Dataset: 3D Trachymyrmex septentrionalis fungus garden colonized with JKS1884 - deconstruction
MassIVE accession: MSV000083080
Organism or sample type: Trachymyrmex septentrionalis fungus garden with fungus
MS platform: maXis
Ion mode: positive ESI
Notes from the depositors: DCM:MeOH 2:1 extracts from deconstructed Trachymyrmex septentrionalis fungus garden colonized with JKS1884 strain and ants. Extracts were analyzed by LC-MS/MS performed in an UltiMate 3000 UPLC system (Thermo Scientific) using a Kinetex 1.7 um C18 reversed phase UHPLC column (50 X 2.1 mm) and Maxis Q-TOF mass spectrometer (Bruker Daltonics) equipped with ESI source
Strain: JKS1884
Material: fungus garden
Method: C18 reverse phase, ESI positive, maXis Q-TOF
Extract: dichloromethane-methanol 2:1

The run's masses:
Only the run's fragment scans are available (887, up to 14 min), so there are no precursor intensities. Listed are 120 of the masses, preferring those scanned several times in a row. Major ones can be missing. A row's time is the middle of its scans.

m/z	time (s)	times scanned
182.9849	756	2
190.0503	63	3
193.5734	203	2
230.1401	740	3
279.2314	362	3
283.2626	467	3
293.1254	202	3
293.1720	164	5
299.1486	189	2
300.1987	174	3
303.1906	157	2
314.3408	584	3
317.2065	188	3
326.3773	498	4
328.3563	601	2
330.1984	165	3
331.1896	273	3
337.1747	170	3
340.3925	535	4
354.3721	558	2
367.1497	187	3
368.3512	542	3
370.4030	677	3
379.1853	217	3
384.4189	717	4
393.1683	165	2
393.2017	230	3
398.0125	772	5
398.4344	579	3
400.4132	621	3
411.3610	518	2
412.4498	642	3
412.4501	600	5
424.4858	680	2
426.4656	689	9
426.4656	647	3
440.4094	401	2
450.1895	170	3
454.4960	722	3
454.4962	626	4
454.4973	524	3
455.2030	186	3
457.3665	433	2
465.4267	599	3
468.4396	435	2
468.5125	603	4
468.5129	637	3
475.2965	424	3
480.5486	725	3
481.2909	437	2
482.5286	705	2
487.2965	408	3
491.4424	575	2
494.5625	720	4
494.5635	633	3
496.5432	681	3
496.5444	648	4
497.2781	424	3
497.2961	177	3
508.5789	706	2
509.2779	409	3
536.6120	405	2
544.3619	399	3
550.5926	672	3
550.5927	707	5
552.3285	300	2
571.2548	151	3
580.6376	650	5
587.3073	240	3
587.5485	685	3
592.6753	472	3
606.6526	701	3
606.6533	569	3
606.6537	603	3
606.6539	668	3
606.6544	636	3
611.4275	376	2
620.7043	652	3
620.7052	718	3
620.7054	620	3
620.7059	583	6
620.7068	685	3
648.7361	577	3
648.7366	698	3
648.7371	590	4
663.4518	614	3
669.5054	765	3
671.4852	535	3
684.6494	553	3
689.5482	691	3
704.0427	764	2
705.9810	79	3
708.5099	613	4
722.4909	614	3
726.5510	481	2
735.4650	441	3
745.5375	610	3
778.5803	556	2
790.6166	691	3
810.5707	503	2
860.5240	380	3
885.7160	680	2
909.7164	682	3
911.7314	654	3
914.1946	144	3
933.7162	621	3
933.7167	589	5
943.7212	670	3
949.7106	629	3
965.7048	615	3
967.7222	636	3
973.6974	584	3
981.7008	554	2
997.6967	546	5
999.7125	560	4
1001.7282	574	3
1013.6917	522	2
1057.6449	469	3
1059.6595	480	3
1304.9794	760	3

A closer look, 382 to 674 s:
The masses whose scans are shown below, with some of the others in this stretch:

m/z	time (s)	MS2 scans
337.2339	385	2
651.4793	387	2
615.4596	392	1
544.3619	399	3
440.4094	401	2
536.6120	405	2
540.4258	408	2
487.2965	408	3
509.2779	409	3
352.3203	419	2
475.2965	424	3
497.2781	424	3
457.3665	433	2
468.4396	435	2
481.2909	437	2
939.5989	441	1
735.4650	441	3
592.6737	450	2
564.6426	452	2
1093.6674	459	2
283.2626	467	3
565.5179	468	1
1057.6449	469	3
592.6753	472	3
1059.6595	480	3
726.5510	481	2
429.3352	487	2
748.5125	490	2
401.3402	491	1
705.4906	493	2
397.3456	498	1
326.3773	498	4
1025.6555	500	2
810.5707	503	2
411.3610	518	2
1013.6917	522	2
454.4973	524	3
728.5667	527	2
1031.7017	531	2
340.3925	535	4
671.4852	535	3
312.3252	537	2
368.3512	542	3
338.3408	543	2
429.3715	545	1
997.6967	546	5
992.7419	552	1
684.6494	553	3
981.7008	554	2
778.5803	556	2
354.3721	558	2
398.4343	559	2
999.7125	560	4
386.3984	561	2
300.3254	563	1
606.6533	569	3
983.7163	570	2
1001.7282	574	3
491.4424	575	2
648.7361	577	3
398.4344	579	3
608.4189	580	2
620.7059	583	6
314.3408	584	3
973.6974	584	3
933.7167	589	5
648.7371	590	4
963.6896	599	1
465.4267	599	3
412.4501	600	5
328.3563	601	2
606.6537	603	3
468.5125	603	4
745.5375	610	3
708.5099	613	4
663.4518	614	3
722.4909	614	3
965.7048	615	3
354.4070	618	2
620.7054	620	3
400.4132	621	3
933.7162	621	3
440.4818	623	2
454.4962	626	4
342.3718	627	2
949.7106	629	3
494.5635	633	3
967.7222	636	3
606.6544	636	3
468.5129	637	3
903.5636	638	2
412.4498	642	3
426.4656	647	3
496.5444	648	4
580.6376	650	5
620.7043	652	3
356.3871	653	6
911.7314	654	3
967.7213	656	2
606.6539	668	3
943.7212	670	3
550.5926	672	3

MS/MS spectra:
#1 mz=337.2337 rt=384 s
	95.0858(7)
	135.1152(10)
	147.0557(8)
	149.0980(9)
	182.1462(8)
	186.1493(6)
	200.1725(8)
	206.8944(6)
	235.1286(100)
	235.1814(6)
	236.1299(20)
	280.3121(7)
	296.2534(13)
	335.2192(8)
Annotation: Tentative composition C18H34NaO4+. This scan alone may not settle the call.

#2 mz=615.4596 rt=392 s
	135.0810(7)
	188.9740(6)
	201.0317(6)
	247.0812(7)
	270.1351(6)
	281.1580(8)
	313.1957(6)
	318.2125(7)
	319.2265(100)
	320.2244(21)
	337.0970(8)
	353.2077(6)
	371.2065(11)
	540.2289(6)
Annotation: Tentative composition C36H64NaO6+. This scan alone may not settle the call. Estimated probability 0.84.
Peak assignments: 135.0810 C9H11O+

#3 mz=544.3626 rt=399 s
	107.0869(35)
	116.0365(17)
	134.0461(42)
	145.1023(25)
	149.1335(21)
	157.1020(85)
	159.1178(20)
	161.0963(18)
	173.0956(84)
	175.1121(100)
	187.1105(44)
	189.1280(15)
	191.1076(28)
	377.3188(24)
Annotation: Tentative composition C32H50NO6+. Estimated probability 0.59.
Peak assignments: 377.3188 C28H41+; 191.1076 C12H15O2+; 189.1280 C13H17O+; 175.1121 C12H15O+; 173.0956 C12H13O+; 161.0963 C11H13O+; 159.1178 C12H15+; 157.1020 C12H13+; 149.1335 C11H17+; 145.1023 C11H13+

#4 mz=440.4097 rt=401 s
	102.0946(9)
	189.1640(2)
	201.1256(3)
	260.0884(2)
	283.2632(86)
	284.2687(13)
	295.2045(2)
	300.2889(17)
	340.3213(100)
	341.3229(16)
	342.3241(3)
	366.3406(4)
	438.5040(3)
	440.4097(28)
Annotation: Likely formula C27H53NO3 ([M+H]+, ion C27H54NO3+). This scan alone may not settle the call. Estimated probability 0.79.
Peak assignments: 440.4097 C27H54NO3+ (precursor); 340.3213 C21H42NO2+; 300.2889 C18H38NO2+; 283.2632 C18H35O2+
Structure candidates for C27H53NO3 [M+H]+, most likely first: CCCCCCCCCCCCCCCC(=O)OCCN1C(C)(C)CC(O)CC1(C)C (in silico) 0.18; not listed 0.82

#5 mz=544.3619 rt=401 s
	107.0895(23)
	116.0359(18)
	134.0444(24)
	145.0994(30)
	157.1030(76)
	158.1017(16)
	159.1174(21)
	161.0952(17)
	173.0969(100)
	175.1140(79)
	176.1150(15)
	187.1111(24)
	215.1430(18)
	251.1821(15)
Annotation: Small ions: 159.1174 C12H15+.

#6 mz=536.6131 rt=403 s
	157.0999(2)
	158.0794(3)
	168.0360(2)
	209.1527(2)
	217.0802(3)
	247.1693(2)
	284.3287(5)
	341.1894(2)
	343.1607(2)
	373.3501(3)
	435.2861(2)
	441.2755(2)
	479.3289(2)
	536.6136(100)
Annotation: Tentative composition C37H78N+. This scan alone may not settle the call.

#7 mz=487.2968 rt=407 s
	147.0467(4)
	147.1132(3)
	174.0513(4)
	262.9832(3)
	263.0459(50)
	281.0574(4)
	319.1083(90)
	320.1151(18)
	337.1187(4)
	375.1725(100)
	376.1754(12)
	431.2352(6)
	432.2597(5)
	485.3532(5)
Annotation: [M+H]+ of C29H43O4P; best candidate, uncertain: CC(C)(C)c1cc2c(c(C(C)(C)C)c1)OP(=O)(O)Oc1c(cc(C(C)(C)C)cc1C(C)(C)C)C2. Estimated probability 0.56.
Peak assignments: 431.2352 C25H36O4P+ (loss of C4H8); 375.1725 C21H28O4P+; 319.1083 C17H20O4P+; 263.0459 C13H12O4P+
Structure candidates for C29H43O4P [M+H]+, most likely first: CC(C)(C)c1cc2c(c(C(C)(C)C)c1)OP(=O)(O)Oc1c(cc(C(C)(C)C)cc1C(C)(C)C)C2 0.56; not listed 0.44

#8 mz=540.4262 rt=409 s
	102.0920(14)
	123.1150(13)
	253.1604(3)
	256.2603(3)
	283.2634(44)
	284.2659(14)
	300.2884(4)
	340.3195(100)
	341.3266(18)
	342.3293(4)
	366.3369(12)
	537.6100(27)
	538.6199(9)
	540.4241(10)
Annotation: Tentative composition C31H58NO6+. This scan alone may not settle the call.

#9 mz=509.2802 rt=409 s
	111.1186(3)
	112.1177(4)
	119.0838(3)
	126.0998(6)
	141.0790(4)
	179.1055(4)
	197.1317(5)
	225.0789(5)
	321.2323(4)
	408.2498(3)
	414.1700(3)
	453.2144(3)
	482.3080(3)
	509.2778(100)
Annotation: Appears at about the same time as scan 7, and the two masses fit one molecule, C29H43O4P, as [M+H]+ there and [M+Na]+ here. The ion is then C29H43NaO4P+.

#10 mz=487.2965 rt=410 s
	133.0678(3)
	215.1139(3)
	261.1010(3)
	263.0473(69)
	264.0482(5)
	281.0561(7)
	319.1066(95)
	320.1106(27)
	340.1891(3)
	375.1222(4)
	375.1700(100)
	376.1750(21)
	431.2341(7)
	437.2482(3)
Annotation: Composition C29H44O4P+; not identified further. This scan alone may not settle the call.

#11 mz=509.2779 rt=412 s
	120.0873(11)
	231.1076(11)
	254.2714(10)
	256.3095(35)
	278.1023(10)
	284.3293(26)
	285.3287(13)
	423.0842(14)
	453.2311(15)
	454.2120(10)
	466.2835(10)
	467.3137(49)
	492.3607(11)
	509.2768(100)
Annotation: Comes out with scan 7, and the two masses fit one molecule, C29H43O4P, as [M+H]+ there and [M+Na]+ here. That would make the ion C29H43NaO4P+.

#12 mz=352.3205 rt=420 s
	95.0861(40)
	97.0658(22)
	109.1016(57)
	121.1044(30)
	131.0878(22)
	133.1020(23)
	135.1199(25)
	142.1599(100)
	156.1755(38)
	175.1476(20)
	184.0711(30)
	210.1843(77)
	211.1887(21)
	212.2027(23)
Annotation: Tentative composition C22H42NO2+. This scan alone may not settle the call.

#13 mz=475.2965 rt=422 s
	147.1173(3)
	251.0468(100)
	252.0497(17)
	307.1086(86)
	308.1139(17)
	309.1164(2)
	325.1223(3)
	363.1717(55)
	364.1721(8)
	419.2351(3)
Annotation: Likely formula C28H43O4P ([M+H]+, ion C28H44O4P+). Estimated probability 0.90.
Peak assignments: 363.1717 C20H28O4P+; 307.1086 C16H20O4P+; 251.0468 C12H12O4P+

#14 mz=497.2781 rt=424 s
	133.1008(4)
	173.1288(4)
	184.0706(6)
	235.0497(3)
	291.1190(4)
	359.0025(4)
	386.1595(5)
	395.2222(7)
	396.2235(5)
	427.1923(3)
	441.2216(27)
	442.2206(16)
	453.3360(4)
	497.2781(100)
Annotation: Elutes with scan 13, and together they fit one molecule, C28H43O4P, as [M+H]+ there and [M+Na]+ here. That would make the ion C28H43NaO4P+.

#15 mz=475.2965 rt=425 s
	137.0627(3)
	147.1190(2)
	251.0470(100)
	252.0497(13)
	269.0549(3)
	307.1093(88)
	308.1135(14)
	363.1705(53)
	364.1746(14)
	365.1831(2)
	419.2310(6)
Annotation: [M+H]+ of C28H43O4P; best candidate, uncertain: bis(2,4-ditert-butylphenyl) hydrogen phosphate, CC(C)(C)c1ccc(OP(=O)(O)Oc2ccc(C(C)(C)C)cc2C(C)(C)C)c(C(C)(C)C)c1. Estimated probability 0.63. Likely class: Organic phosphoric acids and derivatives. This scan alone may not settle the call.
Peak assignments: 307.1093 C16H20O4P+; 251.0470 C12H12O4P+
Structure candidates for C28H43O4P [M+H]+, most likely first: bis(2,4-ditert-butylphenyl) hydrogen phosphate, CC(C)(C)c1ccc(OP(=O)(O)Oc2ccc(C(C)(C)C)cc2C(C)(C)C)c(C(C)(C)C)c1 0.63; not listed 0.37

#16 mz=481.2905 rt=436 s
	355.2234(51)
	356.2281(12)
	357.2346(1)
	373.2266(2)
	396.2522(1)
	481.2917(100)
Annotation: Likely formula C28H42O5 ([M+Na]+, ion C28H42NaO5+). Estimated probability 0.84. Likely class: Prenol lipids.
Peak assignments: 481.2917 C28H42NaO5+ (precursor); 355.2234 C21H32NaO3+

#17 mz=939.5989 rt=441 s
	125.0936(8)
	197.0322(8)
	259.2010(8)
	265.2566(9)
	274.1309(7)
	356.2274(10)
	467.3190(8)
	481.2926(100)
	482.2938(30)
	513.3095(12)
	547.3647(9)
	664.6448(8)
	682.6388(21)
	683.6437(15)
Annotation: Tentative composition C56H84NaO10+. This ion alone may not settle the call. Estimated probability 0.62.
Peak assignments: 682.6388 C50H82+•; 547.3647 C32H51O7+; 513.3095 C27H45O9+; 481.2926 C28H42NaO5+; 467.3190 C30H43O4+; 125.0936 C6H14NaO+

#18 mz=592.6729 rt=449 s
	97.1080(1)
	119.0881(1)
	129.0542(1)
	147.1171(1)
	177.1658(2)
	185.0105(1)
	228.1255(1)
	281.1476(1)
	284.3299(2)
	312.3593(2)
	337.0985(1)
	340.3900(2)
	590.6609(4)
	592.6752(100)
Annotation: Composition C41H86N+; not identified further. This scan alone may not settle the call.

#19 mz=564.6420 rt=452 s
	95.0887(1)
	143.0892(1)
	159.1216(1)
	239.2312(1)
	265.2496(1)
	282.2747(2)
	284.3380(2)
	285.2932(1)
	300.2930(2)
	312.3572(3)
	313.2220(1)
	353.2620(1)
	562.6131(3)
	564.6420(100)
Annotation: Tentative composition C39H82N+. This scan alone may not settle the call.

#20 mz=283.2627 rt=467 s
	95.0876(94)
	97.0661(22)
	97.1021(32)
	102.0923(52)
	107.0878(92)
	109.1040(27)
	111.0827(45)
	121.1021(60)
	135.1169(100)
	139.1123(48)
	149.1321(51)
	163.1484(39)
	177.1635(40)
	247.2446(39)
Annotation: Likely the lipid FA 18:1 (C18H34O2, [M+H]+). Some main peaks are unassigned, so the spectrum may be mixed.

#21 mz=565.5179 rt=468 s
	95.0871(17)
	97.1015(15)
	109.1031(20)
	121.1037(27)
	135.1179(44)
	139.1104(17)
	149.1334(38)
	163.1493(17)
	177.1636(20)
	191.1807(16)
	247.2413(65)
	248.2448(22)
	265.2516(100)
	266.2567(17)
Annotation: Elutes with scan 20, and the two masses fit one molecule, C18H34O2, as [M+H]+ there and [2M+H]+ here. So this ion is probably C36H69O4+.
Peak assignments: 265.2516 C18H33O+; 247.2413 C18H31+; 191.1807 C14H23+; 177.1636 C13H21+; 163.1493 C12H19+; 149.1334 C11H17+; 135.1179 C10H15+; 97.1015 C7H13+

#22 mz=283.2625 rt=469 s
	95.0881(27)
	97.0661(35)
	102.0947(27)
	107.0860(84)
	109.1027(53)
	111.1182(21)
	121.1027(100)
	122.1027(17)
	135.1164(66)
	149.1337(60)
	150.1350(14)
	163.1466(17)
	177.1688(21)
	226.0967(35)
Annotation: Composition C18H35O2+; not identified further.

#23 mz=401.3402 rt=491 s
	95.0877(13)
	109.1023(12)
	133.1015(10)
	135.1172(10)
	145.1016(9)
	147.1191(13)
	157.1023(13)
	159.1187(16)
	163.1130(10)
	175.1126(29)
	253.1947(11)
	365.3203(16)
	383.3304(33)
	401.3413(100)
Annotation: Likely formula C27H44O2 ([M+H]+, ion C27H45O2+). Estimated probability 0.94. Likely class: Steroids and steroid derivatives.
Peak assignments: 401.3413 C27H45O2+ (precursor); 383.3304 C27H43O+ (loss of H2O); 365.3203 C27H41+ (loss of 2 H2O); 175.1126 C12H15O+; 163.1130 C11H15O+; 157.1023 C12H13+; 145.1016 C11H13+; 135.1172 C10H15+; 133.1015 C10H13+; 109.1023 C8H13+

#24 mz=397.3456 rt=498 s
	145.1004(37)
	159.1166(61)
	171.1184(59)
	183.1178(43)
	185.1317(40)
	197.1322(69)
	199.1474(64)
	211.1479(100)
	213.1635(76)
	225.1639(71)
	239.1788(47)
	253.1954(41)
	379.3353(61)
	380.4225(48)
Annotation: Composition C28H45O+; not identified further. Estimated probability 1.00. Likely class: Steroids and steroid derivatives.
Peak assignments: 379.3353 C28H43+ (loss of H2O); 253.1954 C19H25+; 239.1788 C18H23+; 225.1639 C17H21+; 213.1635 C16H21+; 211.1479 C16H19+; 199.1474 C15H19+; 197.1322 C15H17+; 183.1178 C14H15+; 159.1166 C12H15+

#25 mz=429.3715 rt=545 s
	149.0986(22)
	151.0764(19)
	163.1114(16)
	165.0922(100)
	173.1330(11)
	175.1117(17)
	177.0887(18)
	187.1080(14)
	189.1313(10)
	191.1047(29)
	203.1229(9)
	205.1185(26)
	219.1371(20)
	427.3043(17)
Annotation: Composition C29H49O2+; not identified further. Estimated probability 0.97.
Peak assignments: 219.1371 C14H19O2+; 175.1117 C12H15O+; 173.1330 C13H17+; 165.0922 C10H13O2+; 163.1114 C11H15O+; 151.0764 C9H11O2+

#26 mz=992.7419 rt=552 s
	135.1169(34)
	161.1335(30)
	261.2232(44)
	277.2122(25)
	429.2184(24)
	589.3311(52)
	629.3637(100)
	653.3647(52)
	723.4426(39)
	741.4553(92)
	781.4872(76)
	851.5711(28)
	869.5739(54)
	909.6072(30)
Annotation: Small ions: 161.1335 C12H17+, 135.1169 C10H15+.

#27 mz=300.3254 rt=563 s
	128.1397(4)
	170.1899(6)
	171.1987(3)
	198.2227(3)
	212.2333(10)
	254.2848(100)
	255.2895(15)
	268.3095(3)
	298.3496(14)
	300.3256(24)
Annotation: Composition C19H42NO+; not identified further. Estimated probability 1.00.
Peak assignments: 300.3256 C19H42NO+ (precursor); 254.2848 C17H36N+ (loss of C2H6O); 170.1899 C11H24N+

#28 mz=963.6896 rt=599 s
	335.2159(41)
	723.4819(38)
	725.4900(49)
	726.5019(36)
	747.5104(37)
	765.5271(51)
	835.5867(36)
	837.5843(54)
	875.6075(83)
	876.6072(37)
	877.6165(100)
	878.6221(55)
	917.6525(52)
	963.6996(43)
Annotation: Mass differences fit C2H6O to 917.6525.

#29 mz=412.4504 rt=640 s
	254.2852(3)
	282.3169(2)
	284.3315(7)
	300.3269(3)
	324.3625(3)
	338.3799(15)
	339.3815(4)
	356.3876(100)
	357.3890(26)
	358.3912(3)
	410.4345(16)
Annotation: Tentative composition C27H58NO+. Estimated probability 0.66.
Peak assignments: 356.3876 C23H50NO+ (loss of C4H8); 338.3799 C23H48N+ (loss of C4H10O); 284.3315 C19H42N+

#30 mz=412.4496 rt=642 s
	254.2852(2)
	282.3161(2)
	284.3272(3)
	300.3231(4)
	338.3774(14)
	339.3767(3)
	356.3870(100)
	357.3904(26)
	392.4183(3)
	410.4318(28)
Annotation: Tentative composition C27H58NO+. This scan alone may not settle the call.

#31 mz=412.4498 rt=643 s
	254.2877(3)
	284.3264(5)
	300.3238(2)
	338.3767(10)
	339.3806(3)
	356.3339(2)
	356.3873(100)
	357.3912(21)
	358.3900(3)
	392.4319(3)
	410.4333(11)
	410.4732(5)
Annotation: Tentative composition C27H58NO+. This scan alone may not settle the call.

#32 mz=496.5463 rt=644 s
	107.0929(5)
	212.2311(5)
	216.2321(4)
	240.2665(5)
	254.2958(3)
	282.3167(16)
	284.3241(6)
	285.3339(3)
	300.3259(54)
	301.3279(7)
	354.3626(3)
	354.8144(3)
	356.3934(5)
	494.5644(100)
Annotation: Tentative composition C33H70NO+. This scan alone may not settle the call.

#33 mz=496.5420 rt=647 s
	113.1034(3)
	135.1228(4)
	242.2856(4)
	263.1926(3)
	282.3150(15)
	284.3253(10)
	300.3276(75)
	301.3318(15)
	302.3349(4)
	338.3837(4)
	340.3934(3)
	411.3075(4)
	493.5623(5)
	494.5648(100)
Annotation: Composition C33H70NO+; not identified further.

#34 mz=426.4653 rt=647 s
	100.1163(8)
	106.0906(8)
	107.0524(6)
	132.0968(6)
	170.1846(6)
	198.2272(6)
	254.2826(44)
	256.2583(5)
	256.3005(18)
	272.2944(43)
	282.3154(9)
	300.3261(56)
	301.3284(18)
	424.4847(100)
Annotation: Tentative composition C28H60NO+. This scan alone may not settle the call.

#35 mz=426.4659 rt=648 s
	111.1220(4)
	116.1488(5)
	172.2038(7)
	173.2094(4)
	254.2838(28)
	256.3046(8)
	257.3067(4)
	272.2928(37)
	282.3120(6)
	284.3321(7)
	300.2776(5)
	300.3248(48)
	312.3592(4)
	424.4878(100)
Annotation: Tentative composition C28H60NO+. This scan alone may not settle the call.

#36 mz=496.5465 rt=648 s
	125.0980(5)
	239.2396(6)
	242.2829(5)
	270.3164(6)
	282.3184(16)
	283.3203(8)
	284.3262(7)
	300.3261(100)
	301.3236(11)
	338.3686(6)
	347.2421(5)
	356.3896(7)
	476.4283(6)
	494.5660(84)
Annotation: Tentative composition C33H70NO+. This scan alone may not settle the call.

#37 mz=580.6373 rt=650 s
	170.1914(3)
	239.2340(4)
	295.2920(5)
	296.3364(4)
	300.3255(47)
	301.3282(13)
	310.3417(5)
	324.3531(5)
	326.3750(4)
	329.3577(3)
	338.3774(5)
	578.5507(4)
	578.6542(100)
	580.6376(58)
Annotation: Tentative composition C39H82NO+. This scan alone may not settle the call.

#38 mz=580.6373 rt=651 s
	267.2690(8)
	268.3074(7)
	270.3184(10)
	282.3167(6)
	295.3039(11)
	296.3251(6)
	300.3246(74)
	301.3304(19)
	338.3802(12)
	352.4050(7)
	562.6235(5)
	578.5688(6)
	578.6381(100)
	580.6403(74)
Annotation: Tentative composition C39H82NO+. This scan alone may not settle the call.

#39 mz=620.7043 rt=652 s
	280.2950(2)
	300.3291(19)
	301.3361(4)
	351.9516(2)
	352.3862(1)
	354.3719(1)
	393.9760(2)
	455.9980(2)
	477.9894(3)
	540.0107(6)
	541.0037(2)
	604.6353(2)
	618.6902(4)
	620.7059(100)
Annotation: Reads as inorganic or metal-containing ion. This scan alone may not settle the call. Estimated probability 0.78.

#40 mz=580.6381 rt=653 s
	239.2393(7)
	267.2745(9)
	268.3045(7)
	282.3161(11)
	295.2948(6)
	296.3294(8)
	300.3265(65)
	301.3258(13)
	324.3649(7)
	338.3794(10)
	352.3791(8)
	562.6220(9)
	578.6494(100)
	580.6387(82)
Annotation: Tentative composition C39H82NO+. This scan alone may not settle the call.

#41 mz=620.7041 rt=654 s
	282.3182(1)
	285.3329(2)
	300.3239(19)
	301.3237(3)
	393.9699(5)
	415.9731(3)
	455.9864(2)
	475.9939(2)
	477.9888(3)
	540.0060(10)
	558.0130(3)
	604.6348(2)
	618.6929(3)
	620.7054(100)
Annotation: Reads as inorganic or metal-containing ion. This scan alone may not settle the call. Estimated probability 0.76.

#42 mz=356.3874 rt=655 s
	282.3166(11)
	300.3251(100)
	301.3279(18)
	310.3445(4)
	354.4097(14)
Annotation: Tentative formulas, best first: C23H50NO+ 0.74. Top candidate: [M+H]+ of C23H49NO. Under C23H50NO+: fragment formulas: 300.3251 C19H42NO+, 282.3166 C19H40N+. Mass differences fit C4H8 to 300.3251.

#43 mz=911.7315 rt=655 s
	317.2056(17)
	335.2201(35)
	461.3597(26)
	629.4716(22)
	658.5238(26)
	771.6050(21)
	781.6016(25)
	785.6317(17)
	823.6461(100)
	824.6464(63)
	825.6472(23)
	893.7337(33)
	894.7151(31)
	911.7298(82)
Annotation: No annotation.

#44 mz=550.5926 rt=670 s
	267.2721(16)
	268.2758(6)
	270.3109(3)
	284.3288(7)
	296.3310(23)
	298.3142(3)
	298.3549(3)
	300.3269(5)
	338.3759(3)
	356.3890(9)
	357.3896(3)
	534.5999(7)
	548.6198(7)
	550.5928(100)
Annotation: Tentative composition C37H76NO+. This scan alone may not settle the call.

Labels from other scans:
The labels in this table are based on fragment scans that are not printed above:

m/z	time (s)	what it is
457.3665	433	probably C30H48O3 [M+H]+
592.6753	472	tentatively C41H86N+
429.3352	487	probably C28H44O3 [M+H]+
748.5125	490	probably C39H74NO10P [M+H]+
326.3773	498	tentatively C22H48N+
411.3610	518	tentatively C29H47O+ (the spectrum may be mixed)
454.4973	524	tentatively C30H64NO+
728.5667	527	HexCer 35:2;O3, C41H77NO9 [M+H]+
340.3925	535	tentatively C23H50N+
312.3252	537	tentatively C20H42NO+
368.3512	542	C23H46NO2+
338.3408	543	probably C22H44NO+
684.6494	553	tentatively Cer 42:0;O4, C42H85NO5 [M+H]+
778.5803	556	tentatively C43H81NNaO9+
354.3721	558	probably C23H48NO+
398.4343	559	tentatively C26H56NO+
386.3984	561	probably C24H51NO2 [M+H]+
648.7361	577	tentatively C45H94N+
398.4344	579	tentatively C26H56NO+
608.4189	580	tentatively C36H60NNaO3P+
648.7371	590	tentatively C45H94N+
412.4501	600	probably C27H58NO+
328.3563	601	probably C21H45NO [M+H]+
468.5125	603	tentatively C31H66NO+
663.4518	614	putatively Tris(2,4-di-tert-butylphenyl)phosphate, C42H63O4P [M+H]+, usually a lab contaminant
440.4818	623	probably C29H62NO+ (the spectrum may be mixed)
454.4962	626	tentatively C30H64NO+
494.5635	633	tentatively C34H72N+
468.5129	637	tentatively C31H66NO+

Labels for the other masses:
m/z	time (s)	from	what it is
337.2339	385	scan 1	tentatively C18H34NaO4+
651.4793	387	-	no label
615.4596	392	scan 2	tentatively C36H64NaO6+
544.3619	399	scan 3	tentatively C32H50NO6+
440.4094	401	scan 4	probably C27H53NO3 [M+H]+
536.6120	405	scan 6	tentatively C37H78N+
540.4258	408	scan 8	tentatively C31H58NO6+
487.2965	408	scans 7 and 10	tentatively CC(C)(C)c1cc2c(c(C(C)(C)C)c1)OP(=O)(O)Oc1c(cc(C(C)(C)C)cc1C(C)(C)C)C2, C29H43O4P [M+H]+, usually a lab contaminant
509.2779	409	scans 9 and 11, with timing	probably [M+Na]+ of the molecule that gives 487.2965 (C29H43O4P), usually a lab contaminant
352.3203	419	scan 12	tentatively C22H42NO2+
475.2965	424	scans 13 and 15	tentatively bis(2,4-ditert-butylphenyl) hydrogen phosphate, C28H43O4P [M+H]+, usually a lab contaminant
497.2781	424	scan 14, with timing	probably [M+Na]+ of the molecule that gives 475.2965 (C28H43O4P), usually a lab contaminant
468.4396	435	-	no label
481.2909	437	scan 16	probably C28H42O5 [M+Na]+
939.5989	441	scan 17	tentatively C56H84NaO10+
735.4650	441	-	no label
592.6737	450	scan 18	probably C41H86N+
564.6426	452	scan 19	tentatively C39H82N+
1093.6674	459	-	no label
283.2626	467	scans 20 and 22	likely FA 18:1, C18H34O2 [M+H]+ (the spectrum may be mixed)
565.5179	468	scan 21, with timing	probably [2M+H]+ of the molecule that gives 283.2626 (likely FA 18:1)
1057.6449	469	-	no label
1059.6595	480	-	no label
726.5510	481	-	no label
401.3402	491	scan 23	probably C27H44O2 [M+H]+
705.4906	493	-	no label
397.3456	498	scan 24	C28H45O+
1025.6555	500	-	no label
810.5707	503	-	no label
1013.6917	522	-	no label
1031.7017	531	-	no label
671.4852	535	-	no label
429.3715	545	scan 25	C29H49O2+
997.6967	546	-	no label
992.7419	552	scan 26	no label
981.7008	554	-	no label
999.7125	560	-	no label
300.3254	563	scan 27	C19H42NO+
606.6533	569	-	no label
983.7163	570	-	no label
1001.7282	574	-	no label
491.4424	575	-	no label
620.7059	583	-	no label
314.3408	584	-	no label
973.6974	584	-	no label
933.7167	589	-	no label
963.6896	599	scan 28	no label
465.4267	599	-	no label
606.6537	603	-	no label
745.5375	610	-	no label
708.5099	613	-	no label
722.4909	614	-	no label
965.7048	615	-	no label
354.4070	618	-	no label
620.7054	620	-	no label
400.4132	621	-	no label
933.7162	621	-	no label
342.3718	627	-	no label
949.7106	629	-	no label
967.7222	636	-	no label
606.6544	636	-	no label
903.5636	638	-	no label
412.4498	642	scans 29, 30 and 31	tentatively C27H58NO+
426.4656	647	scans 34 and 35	tentatively C28H60NO+
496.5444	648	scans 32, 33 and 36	tentatively C33H70NO+
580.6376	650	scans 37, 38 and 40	tentatively C39H82NO+
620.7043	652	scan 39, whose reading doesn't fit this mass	no label
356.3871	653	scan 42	no label
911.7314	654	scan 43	no label
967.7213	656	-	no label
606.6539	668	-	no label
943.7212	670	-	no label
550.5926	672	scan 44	tentatively C37H76NO+

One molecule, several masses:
- At 408 s, 2 masses probably come from one molecule, tentatively CC(C)(C)c1cc2c(c(C(C)(C)C)c1)OP(=O)(O)Oc1c(cc(C(C)(C)C)cc1C(C)(C)C)C2 (C29H43O4P), usually a lab contaminant: 487.2965 [M+H]+ and 509.2779 [M+Na]+.
- At 424 s, 2 masses probably come from one molecule, tentatively bis(2,4-ditert-butylphenyl) hydrogen phosphate (C28H43O4P), usually a lab contaminant: 475.2965 [M+H]+ and 497.2781 [M+Na]+.
- At 467 s, 2 masses probably come from one molecule, likely FA 18:1 (C18H34O2): 283.2626 [M+H]+ and 565.5179 [2M+H]+.